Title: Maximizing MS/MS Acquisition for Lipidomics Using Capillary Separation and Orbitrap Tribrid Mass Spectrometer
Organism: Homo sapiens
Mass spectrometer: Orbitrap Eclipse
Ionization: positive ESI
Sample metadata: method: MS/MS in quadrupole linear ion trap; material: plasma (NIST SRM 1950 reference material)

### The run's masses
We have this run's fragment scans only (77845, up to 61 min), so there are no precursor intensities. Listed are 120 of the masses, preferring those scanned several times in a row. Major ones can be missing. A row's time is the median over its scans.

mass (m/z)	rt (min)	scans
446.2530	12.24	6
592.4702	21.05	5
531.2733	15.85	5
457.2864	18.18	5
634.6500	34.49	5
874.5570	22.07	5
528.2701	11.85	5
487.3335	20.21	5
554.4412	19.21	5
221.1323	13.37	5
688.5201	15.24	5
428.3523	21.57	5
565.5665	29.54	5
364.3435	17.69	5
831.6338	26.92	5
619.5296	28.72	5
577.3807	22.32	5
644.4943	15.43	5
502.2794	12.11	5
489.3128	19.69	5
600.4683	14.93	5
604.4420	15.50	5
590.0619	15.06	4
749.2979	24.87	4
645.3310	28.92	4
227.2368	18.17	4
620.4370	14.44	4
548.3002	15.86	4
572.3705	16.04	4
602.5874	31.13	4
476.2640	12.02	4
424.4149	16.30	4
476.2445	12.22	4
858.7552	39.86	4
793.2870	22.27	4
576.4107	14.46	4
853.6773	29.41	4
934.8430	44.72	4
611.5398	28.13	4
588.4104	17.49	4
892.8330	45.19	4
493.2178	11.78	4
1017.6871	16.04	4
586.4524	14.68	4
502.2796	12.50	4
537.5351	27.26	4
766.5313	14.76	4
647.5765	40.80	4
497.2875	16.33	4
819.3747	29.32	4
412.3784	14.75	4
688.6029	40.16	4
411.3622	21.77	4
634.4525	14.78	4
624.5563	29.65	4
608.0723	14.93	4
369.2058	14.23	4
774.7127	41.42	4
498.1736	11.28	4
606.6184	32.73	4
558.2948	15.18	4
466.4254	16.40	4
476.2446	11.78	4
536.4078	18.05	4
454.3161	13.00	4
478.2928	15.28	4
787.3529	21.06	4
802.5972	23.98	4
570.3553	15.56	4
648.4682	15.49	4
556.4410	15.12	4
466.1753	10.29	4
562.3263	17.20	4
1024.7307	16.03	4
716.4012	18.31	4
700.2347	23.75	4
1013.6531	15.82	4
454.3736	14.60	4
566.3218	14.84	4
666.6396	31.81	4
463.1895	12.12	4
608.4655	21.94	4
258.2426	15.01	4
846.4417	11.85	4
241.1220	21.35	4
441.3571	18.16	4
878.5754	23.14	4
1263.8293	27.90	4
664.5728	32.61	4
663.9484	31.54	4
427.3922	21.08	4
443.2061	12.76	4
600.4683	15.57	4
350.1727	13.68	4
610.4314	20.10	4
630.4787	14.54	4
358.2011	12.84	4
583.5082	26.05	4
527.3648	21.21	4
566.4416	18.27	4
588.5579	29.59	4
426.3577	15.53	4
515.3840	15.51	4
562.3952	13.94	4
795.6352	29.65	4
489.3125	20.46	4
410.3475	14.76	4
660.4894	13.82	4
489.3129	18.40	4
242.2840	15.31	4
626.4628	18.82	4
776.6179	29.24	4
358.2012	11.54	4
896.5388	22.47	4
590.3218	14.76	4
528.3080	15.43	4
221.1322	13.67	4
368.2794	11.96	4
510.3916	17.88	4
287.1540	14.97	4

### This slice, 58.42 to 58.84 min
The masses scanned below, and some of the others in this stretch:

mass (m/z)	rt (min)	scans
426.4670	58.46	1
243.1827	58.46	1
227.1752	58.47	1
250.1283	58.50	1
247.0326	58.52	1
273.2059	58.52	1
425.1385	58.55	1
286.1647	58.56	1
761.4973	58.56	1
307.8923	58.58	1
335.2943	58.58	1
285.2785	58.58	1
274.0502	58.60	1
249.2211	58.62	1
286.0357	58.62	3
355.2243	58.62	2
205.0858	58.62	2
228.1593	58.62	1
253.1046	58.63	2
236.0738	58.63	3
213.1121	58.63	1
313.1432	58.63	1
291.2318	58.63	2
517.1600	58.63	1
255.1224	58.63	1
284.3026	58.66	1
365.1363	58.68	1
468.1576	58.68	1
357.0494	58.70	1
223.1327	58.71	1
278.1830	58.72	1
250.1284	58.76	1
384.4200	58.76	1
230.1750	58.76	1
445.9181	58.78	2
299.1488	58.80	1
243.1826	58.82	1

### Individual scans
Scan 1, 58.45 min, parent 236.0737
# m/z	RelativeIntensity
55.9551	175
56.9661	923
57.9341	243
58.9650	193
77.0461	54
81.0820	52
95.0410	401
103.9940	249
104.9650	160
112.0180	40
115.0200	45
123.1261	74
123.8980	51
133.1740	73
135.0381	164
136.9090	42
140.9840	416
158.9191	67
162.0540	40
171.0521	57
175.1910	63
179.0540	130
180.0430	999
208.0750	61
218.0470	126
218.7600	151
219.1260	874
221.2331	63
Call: Ion formula probably C12H14NO2S+. A better scan would help confirm this. Some main peaks are unassigned, so the spectrum may be mixed.

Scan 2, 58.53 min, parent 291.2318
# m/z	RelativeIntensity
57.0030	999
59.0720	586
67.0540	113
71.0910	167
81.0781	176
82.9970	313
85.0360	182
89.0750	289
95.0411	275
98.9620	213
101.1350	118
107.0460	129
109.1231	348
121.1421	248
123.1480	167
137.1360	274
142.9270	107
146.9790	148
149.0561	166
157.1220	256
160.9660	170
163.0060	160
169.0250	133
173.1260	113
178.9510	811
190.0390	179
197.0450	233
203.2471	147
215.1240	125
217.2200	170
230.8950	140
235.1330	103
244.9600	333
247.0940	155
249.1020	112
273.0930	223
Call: Ion formula probably C19H31O2+. Some main peaks are unassigned, so the spectrum may be mixed.

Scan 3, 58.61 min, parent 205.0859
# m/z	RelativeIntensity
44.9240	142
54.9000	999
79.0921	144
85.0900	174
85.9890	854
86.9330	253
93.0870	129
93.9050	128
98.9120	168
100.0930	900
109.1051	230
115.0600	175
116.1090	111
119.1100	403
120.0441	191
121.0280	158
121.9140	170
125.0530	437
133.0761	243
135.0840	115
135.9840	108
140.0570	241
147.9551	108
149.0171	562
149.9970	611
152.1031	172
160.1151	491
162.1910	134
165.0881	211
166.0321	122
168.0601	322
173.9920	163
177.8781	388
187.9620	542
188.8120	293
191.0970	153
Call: Ion formula probably C12H13O3+. Some main peaks are unassigned, so the spectrum may be mixed.

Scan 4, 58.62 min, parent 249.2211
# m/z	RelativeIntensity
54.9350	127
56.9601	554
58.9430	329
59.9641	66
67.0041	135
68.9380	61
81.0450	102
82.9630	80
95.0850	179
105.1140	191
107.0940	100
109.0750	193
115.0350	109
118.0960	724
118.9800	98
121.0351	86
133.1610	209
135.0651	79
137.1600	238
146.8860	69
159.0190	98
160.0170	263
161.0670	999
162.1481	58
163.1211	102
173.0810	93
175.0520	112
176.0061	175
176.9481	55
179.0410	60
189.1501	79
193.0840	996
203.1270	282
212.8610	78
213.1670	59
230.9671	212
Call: No annotation.

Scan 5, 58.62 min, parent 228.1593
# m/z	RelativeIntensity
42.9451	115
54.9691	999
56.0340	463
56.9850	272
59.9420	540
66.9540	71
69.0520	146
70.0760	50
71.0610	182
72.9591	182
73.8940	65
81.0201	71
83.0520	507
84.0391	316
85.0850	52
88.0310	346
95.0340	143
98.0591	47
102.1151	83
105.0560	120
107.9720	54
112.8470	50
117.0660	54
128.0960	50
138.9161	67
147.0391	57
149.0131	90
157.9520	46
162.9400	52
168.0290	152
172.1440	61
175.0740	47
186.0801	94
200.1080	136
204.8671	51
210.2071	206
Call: Not annotated.

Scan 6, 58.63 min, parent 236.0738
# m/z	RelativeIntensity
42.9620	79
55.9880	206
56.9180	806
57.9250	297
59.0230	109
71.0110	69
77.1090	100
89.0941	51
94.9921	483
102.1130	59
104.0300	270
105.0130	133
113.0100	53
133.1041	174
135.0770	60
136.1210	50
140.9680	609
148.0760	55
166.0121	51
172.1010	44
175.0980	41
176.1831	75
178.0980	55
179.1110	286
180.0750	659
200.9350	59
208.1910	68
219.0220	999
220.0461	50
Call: Ion formula probably C12H14NO2S+. A better scan would help confirm this. Some main peaks are unassigned, so the spectrum may be mixed.

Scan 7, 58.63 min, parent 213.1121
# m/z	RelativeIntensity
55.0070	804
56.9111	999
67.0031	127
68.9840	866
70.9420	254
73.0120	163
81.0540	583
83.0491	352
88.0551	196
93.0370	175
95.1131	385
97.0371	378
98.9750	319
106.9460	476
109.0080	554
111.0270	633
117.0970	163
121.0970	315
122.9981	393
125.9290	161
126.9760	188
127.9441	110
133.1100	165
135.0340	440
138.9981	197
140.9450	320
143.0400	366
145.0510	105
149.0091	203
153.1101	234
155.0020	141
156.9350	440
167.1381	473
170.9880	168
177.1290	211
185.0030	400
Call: No annotation.

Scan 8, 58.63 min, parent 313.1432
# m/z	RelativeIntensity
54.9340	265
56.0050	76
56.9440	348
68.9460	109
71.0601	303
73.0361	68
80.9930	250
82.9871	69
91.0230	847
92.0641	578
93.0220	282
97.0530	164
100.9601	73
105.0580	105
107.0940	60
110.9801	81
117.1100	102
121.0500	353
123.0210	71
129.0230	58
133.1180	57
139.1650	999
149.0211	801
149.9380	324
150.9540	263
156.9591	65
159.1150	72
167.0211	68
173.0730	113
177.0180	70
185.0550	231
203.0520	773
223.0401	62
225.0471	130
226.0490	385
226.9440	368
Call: Ion formula probably C19H21O4+. Some main peaks are unassigned, so the spectrum may be mixed.

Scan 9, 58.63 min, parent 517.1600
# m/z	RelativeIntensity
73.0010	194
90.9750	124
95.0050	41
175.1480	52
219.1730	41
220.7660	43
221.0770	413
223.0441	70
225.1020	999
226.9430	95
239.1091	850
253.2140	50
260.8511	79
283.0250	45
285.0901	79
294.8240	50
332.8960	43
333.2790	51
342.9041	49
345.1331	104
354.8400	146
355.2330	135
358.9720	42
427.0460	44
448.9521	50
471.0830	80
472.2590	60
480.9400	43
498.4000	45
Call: Formula candidates: C20H29N4O10S+, score 0.10.

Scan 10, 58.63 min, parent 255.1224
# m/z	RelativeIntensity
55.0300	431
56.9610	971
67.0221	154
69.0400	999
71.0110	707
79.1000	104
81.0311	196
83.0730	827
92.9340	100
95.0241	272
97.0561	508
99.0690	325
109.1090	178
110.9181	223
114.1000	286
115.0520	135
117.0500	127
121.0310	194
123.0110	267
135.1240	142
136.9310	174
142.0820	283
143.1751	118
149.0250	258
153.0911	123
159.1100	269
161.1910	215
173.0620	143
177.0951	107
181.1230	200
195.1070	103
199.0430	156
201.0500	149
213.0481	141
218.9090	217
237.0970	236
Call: Not annotated.

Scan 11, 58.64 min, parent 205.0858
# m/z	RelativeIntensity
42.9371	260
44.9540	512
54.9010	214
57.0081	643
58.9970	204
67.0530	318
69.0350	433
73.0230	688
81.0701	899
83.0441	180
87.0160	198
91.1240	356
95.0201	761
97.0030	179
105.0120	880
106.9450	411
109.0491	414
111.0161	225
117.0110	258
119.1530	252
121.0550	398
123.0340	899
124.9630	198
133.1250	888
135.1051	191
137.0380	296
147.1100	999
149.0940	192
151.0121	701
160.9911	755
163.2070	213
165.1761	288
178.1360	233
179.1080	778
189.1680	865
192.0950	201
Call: Ion formula probably C12H13O3+. Some main peaks are unassigned, so the spectrum may be mixed.

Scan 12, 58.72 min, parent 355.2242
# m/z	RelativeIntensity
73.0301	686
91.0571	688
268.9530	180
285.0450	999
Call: Ion formula probably C19H27N6O+. Some main peaks are unassigned, so the spectrum may be mixed.

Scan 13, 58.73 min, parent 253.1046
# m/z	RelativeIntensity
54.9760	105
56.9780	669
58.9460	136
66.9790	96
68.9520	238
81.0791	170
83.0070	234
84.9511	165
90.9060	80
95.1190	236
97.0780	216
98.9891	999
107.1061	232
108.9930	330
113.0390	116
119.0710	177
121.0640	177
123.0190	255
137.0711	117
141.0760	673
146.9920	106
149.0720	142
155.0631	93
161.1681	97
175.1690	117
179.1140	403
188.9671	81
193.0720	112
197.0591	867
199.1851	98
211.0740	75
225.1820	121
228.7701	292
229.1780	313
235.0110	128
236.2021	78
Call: No annotation.

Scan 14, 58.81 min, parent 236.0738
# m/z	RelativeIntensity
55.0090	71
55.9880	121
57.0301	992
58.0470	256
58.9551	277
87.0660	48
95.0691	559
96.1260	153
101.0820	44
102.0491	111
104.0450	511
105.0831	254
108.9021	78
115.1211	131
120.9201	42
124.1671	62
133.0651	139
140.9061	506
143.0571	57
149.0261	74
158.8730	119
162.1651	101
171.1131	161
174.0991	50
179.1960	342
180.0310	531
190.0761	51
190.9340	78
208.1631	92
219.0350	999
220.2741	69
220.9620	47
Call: Ion formula probably C12H14NO2S+.

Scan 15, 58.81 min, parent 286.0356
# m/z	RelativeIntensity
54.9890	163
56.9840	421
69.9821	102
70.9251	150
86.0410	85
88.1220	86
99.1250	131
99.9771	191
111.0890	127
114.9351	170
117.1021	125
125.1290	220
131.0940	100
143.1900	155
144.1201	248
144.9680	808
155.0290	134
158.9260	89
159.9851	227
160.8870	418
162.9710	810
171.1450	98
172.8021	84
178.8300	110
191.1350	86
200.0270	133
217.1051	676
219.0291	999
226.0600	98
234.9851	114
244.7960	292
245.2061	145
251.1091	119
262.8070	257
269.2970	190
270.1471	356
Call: No confident match or formula.

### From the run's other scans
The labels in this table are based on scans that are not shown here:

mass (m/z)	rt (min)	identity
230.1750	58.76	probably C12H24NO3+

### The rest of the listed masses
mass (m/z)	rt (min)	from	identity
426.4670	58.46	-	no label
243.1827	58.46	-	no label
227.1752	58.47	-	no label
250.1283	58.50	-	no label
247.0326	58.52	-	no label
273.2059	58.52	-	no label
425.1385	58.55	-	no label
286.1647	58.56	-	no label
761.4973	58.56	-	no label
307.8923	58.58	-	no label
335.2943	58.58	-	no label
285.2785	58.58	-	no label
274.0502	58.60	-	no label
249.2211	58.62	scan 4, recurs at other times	no label (perhaps background, or a peak's tail)
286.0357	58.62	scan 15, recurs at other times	no label (perhaps background, or a peak's tail)
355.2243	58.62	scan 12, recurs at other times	tentatively C19H27N6O+ (the spectrum may be mixed) (perhaps background, or a peak's tail)
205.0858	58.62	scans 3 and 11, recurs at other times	tentatively C12H13O3+ (the spectrum may be mixed) (perhaps background, or a peak's tail)
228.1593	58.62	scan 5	no label
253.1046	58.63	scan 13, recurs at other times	no label (perhaps background, or a peak's tail)
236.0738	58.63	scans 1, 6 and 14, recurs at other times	tentatively C12H14NO2S+ (the spectrum may be mixed) (perhaps background, or a peak's tail)
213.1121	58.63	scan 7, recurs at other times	no label (perhaps background, or a peak's tail)
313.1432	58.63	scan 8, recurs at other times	tentatively C19H21O4+ (the spectrum may be mixed) (perhaps background, or a peak's tail)
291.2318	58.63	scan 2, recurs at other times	tentatively C19H31O2+ (the spectrum may be mixed) (perhaps background, or a peak's tail)
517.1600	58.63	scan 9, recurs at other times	no label (perhaps background, or a peak's tail)
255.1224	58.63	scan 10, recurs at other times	no label (perhaps background, or a peak's tail)
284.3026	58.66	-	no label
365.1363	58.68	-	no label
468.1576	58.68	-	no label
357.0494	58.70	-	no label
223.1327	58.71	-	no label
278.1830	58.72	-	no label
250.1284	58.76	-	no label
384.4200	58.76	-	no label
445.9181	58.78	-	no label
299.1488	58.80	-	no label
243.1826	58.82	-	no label